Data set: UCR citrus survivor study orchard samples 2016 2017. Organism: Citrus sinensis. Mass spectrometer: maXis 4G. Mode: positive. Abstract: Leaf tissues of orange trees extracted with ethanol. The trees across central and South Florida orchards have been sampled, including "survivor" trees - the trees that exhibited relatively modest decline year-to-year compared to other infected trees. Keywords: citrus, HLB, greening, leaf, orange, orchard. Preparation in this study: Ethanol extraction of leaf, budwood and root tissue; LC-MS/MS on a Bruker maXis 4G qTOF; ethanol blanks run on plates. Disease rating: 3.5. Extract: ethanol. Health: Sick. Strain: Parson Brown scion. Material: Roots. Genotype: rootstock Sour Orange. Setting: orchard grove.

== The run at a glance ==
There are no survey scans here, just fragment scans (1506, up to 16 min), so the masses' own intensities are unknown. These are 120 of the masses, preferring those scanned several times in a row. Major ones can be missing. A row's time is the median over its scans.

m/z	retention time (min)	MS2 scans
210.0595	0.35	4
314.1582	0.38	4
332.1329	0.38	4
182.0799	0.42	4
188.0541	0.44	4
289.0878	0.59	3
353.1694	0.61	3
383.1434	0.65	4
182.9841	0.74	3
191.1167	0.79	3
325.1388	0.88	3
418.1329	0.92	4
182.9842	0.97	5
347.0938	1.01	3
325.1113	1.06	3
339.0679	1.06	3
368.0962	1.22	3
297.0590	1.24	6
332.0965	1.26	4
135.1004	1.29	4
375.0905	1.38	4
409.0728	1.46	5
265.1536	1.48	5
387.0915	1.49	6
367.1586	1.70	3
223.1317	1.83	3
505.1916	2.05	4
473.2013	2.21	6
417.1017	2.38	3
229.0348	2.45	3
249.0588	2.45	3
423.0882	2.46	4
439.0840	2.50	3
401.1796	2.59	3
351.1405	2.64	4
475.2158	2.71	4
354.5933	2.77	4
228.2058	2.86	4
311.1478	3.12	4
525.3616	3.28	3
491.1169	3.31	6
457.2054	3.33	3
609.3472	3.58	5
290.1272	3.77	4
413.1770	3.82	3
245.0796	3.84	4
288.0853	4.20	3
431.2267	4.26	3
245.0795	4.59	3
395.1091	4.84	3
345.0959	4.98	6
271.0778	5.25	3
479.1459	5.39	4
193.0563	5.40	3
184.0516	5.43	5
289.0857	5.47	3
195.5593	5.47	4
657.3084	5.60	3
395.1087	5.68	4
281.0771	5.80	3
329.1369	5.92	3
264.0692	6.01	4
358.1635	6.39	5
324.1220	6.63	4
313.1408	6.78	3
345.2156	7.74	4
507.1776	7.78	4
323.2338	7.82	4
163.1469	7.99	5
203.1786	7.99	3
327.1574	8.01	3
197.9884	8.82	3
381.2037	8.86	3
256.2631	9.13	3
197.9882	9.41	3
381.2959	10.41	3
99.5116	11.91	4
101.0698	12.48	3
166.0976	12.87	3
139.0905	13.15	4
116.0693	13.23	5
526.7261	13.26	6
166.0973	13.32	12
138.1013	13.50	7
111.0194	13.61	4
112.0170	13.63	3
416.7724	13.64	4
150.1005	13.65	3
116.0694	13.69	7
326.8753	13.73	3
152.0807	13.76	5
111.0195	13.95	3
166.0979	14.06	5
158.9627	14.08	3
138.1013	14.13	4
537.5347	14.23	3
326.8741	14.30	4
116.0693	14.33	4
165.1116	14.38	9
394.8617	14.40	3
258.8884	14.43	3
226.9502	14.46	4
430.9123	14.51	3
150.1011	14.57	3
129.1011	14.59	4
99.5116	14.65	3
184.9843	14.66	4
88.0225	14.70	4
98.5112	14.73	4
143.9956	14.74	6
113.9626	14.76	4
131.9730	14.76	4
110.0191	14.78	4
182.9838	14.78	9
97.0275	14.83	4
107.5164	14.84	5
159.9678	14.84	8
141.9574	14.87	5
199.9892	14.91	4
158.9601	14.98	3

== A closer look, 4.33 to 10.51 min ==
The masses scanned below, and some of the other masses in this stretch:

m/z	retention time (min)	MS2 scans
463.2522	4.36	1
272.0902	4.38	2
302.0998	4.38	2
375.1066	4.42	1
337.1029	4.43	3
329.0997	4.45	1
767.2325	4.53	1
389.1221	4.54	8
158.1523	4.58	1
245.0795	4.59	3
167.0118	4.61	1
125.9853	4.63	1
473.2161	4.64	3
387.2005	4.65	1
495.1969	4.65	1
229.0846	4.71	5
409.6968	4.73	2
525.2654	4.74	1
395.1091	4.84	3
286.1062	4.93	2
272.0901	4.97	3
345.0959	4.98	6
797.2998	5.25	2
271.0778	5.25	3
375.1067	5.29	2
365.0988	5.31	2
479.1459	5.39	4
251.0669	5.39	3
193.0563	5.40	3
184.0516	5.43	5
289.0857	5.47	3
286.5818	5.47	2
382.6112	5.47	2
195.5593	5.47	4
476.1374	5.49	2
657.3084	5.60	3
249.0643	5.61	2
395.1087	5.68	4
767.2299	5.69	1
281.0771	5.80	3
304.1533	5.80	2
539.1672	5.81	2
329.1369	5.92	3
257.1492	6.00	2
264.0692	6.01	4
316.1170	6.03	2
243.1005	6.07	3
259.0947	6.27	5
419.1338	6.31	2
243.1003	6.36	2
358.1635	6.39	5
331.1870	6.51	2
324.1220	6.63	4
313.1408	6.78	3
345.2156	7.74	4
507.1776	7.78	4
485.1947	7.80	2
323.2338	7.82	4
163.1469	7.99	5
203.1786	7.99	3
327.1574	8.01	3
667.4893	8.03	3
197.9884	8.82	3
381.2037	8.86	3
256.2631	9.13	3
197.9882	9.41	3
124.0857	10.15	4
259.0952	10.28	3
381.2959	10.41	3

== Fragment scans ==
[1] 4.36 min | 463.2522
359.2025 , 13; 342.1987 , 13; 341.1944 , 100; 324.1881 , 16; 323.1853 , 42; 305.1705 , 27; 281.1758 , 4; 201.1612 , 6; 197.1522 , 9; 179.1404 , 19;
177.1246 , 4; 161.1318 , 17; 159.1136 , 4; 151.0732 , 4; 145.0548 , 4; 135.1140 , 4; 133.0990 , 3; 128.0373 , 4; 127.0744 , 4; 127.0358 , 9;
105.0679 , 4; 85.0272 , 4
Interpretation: Fragments with one fitting formula: 161.1318 C12H17+. Tentative formulas, best first: C20H40NaO10+ 0.11.

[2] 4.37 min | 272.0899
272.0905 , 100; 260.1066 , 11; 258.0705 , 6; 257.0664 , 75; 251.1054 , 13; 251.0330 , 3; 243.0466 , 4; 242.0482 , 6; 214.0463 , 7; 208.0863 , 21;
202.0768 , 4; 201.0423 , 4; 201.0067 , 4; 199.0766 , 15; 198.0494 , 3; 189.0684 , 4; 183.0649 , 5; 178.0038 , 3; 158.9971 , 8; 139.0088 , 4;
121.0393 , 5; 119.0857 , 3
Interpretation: Ion formula probably C15H14NO4+. A better scan would help confirm this. (p = 0.82).
Peak assignments:
  272.0905 C15H14NO4+ (precursor)
  214.0463 C12H8NO3+ (C3H6O lost)
  183.0649 C9H11O4+ (C6H3N lost)
  119.0857 C9H11+ (C6H3NO4 lost)

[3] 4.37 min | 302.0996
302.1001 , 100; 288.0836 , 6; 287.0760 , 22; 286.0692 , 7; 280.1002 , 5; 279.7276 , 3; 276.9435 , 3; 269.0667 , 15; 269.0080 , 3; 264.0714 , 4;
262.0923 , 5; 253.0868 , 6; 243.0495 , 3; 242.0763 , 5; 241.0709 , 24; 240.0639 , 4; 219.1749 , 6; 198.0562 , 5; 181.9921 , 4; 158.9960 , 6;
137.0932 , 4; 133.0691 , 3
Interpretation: Composition C16H16NO5+; not identified further. A better scan would help confirm this. (p = 0.95).
Peak assignments:
  302.1001 C16H16NO5+ (precursor)
  288.0836 C15H14NO5+ (CH2 lost)
  286.0692 C15H12NO5+ (CH4 lost)
  240.0639 C14H10NO3+ (C2H6O2 lost)

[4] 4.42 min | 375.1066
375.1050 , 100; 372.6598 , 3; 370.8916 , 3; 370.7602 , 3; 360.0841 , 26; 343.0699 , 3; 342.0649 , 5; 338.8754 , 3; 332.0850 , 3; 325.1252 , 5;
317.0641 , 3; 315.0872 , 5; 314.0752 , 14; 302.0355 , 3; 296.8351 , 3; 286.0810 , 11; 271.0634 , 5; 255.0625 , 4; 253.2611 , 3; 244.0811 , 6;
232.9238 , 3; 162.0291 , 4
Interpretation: Likely formula C19H18O8 ([M+H]+, ion C19H19O8+). (p = 0.85).
Peak assignments:
  375.1050 C19H19O8+ (precursor)
  317.0641 C16H13O7+ (C3H6O lost)
  255.0625 C15H11O4+ (C4H8O4 lost)

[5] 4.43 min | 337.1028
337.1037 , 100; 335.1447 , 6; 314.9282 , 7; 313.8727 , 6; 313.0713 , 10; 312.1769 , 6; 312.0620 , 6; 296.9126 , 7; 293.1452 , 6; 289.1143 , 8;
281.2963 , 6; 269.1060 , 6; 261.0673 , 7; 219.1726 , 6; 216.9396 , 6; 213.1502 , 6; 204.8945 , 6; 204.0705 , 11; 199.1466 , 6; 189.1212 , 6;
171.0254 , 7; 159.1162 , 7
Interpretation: Ion formula probably C18H18NaO5+. This ion alone may not settle the call.

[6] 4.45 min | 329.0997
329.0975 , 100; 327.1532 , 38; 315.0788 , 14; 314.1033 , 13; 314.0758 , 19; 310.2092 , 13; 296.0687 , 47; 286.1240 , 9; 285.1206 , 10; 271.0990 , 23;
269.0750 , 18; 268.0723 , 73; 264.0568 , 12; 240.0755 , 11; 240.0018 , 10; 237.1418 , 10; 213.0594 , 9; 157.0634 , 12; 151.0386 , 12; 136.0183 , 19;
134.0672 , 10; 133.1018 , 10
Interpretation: Ion formula probably C18H17O6+. A better scan would help confirm this.

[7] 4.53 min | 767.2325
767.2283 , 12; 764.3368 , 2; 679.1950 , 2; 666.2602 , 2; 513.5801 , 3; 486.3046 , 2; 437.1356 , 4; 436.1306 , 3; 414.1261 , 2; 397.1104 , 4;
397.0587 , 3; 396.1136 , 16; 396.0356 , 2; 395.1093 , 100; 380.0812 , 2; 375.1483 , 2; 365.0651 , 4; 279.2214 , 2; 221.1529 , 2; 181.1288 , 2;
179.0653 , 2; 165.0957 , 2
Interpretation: Composition C40H40NaO14+; not identified further. (p = 1.00)

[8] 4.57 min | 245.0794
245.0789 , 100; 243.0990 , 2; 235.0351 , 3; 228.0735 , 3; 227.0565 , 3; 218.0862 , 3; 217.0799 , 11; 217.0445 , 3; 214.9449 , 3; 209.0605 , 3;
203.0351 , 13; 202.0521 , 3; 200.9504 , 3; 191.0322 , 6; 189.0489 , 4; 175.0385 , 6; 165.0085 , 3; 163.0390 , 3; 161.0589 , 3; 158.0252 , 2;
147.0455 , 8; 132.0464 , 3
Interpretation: Ion formula probably C14H13O4+. A better scan would help confirm this.

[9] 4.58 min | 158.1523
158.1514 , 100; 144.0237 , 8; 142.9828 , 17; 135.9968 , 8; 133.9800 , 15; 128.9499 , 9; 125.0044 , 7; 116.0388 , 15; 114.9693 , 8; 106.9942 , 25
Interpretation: Ion formula probably C9H20NO+. A better scan would help confirm this.

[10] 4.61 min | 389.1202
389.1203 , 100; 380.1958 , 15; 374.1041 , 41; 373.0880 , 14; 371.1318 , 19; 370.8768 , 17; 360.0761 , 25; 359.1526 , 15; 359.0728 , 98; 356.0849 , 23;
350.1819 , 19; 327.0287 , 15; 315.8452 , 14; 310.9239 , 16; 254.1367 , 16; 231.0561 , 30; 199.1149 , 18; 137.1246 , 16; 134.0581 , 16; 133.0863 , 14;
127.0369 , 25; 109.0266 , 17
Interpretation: Composition C20H21O8+; not identified further. A better scan would help confirm this. Much of the strong signal is not assigned to this ion.

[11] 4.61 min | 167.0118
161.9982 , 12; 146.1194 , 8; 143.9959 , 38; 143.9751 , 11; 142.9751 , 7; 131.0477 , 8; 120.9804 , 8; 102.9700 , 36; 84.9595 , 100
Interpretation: Likely inorganic or metal-containing ion. (p = 0.80)

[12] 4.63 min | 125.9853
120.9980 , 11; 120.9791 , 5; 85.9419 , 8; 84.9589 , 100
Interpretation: Likely calcium adduct ion: CaC3H4NO2+. A better scan would help confirm this. (p = 0.84)

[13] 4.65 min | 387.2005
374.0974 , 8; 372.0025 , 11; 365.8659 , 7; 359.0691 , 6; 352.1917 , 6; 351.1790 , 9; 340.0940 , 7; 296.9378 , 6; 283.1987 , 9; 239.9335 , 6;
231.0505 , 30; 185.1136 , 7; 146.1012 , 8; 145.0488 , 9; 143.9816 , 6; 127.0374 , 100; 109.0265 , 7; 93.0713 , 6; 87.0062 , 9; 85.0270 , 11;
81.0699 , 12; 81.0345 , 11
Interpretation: Ion formula probably C19H31O8+. (p = 0.57).
Peak assignments:
  351.1790 C19H27O6+ (2 H2O lost)
  145.0488 C6H9O4+
  127.0374 C6H7O3+
  109.0265 C6H5O2+
  87.0062 C3H3O3+
  85.0270 C4H5O2+
  81.0699 C6H9+

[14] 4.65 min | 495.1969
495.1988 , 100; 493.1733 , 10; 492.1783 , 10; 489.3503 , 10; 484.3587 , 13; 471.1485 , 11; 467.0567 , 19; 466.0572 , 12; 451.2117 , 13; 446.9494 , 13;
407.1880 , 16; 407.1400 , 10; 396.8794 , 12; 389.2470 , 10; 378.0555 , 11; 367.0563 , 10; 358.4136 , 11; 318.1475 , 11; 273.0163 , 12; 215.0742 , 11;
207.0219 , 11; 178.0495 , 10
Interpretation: Ion formula probably C26H32NaO8+. This ion alone may not settle the call.

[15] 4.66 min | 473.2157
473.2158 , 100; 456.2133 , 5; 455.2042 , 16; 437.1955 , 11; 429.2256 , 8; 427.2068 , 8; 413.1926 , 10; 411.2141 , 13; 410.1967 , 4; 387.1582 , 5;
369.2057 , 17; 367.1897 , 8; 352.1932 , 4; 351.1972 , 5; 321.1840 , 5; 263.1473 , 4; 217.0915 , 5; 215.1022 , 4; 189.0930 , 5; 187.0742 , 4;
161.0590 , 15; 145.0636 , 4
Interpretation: Ion formula probably C26H33O8+. (p = 0.87).
Peak assignments:
  473.2158 C26H33O8+ (precursor)
  455.2042 C26H31O7+ (H2O lost)
  437.1955 C26H29O6+ (2 H2O lost)
  429.2256 C25H33O6+ (CO2 lost)
  427.2068 C25H31O6+ (CH2O2 lost)
  413.1926 C24H29O6+ (C2H4O2 lost)
  411.2141 C25H31O5+ (CH2O3 lost)
  387.1582 C25H23O4+
  369.2057 C23H29O4+ (C3H4O4 lost)
  367.1897 C23H27O4+ (C3H6O4 lost)
  321.1840 C22H25O2+ (C4H8O6 lost)
  263.1473 C12H23O6+
  187.0742 C12H11O2+
  161.0590 C10H9O2+
  145.0636 C10H9O+
Structure candidates for C26H32O8 [M+H]+, most likely first:
  CC1(C)OC2CC(=O)OCC23C1CC(O)C1(C)C3CCC2(C)C(c3ccoc3)OC(=O)C3OC321 0.20
  Obacunoic acid, CC(C)(O)C1CC(=O)C2(C)C(CCC3(C)C(c4ccoc4)OC(=O)C4OC432)C1(C)C=CC(=O)O 0.14
  Isoobacunoic acid, CC1(C)OC(CC(=O)O)C2(C)C1CC(=O)C1(C)C2CCC2(C)C(c3ccoc3)OC(=O)C3OC321 0.06
  not listed 0.60

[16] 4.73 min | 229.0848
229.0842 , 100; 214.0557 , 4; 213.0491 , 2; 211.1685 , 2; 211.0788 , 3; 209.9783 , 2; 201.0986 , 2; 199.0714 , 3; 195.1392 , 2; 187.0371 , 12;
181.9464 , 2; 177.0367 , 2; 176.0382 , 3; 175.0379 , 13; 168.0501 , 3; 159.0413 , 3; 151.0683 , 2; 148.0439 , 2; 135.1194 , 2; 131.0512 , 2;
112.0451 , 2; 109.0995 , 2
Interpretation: Ion formula probably C14H13O3+.

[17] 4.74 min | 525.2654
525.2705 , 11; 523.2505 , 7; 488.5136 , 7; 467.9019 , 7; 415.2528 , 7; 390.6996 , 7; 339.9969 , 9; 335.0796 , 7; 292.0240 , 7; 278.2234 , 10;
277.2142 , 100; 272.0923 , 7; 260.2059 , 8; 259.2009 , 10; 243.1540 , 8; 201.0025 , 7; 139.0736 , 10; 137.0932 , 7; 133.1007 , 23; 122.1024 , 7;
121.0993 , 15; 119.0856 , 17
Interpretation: Fragments with one fitting formula: 133.1007 C10H13+, 119.0856 C9H11+.

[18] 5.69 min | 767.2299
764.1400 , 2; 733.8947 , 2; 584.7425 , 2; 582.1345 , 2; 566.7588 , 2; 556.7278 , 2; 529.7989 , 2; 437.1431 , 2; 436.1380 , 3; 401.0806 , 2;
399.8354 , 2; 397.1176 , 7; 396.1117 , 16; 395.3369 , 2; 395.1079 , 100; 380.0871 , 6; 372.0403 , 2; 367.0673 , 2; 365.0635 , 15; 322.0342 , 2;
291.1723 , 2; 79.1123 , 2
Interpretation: Composition C40H40NaO14+; not identified further. (p = 1.00)

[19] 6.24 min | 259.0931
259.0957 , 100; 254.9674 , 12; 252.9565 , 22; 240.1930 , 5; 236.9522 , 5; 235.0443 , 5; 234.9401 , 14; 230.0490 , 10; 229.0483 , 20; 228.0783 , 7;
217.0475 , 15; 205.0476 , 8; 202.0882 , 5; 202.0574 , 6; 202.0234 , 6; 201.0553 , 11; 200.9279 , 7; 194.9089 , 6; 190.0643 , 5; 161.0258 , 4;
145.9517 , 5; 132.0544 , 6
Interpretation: Unassigned.

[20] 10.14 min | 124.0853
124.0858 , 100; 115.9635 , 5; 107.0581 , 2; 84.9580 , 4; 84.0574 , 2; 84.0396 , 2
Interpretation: Ion formula probably C6H10N3+.

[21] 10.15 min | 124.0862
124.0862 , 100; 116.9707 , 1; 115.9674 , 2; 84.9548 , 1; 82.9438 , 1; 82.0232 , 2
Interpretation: Ion formula probably C6H10N3+.

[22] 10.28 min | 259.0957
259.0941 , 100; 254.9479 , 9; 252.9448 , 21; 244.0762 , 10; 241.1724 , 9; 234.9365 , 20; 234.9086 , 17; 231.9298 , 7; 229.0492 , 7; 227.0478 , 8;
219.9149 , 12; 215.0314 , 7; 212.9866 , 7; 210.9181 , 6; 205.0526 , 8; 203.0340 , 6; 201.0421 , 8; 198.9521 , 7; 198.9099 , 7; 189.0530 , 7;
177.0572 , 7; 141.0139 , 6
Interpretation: Composition C15H15O4+; not identified further. A better scan would help confirm this.

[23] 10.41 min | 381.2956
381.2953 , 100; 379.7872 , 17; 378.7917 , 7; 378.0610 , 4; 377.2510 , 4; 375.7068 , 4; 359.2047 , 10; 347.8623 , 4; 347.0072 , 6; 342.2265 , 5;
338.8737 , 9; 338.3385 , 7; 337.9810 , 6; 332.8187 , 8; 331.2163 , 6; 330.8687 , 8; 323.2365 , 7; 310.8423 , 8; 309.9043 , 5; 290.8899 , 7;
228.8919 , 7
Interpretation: Ion formula probably C21H42NaO4+. This ion alone may not settle the call.

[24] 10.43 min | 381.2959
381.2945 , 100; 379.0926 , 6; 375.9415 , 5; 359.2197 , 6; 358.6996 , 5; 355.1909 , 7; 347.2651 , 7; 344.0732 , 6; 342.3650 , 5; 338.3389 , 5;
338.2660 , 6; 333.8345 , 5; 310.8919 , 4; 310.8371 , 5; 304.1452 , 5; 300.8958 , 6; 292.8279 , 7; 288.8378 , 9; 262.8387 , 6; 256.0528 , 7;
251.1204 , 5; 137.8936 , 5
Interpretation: Composition C21H42NaO4+; not identified further. This ion alone may not settle the call.

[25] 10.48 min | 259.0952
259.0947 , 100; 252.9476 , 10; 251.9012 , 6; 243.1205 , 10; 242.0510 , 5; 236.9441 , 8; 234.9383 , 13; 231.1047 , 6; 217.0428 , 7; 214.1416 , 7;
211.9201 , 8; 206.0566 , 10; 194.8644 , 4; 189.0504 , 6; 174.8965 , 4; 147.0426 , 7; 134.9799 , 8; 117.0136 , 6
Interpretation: Ion formula probably C15H15O4+. A better scan would help confirm this.

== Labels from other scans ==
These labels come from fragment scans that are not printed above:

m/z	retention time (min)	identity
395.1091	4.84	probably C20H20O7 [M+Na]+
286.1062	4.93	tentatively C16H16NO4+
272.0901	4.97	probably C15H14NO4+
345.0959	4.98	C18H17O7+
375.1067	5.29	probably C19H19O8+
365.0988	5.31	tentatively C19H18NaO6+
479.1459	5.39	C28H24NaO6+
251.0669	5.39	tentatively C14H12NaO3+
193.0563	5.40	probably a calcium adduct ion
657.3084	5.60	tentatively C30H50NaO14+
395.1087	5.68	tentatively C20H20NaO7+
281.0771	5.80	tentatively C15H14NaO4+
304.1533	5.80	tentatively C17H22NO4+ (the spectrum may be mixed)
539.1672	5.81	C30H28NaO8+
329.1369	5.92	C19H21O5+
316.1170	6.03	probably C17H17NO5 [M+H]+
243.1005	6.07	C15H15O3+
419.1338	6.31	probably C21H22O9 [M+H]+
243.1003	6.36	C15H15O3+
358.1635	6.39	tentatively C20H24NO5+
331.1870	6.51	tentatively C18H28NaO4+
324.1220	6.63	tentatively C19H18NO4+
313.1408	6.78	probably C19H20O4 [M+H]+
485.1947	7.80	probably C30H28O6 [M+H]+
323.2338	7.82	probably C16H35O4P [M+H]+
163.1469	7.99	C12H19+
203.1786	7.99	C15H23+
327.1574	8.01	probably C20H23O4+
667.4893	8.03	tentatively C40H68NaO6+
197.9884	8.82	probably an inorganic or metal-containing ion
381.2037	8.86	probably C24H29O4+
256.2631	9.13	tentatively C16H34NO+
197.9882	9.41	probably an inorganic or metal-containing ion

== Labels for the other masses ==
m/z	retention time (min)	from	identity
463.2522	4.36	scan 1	no label
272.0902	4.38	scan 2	tentatively C15H14NO4+
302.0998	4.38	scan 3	probably C16H16NO5+
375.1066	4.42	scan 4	probably C19H18O8 [M+H]+
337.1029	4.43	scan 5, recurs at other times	tentatively C18H18NaO5+ (perhaps background, or a peak's tail)
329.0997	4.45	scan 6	tentatively C18H17O6+
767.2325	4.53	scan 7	C40H40NaO14+
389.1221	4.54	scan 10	probably C20H21O8+ (the spectrum may be mixed)
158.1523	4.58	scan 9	tentatively C9H20NO+
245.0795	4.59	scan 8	tentatively C14H13O4+
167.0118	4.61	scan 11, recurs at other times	probably an inorganic or metal-containing ion (perhaps background, or a peak's tail)
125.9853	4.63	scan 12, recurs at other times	probably a calcium adduct ion (perhaps background, or a peak's tail)
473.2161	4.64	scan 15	tentatively C26H33O8+
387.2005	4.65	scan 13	tentatively C19H31O8+
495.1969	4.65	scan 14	tentatively C26H32NaO8+
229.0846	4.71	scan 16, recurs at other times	tentatively C14H13O3+ (perhaps background, or a peak's tail)
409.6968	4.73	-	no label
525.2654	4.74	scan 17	no label
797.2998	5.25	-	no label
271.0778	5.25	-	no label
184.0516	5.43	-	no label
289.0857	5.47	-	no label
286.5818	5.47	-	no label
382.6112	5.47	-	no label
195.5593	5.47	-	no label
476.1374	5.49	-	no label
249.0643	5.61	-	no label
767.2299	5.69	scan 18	C40H40NaO14+
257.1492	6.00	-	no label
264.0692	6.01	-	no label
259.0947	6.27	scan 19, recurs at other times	no label (perhaps background, or a peak's tail)
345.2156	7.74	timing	probably [M+Na]+ of the molecule that gives 323.2338 (C16H35O4P)
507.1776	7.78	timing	probably [M+Na]+ of the molecule that gives 485.1947 (C30H28O6)
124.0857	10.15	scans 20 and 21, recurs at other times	tentatively C6H10N3+ (perhaps background, or a peak's tail)
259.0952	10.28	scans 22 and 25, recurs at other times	probably C15H15O4+ (perhaps background, or a peak's tail)
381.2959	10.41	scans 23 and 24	tentatively C21H42NaO4+

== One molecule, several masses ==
- At 7.80 min, 2 masses probably come from one molecule, C30H28O6: 485.1947 [M+H]+ and 507.1776 [M+Na]+.
- At 7.82 min, 2 masses probably come from one molecule, C16H35O4P: 323.2338 [M+H]+ and 345.2156 [M+Na]+.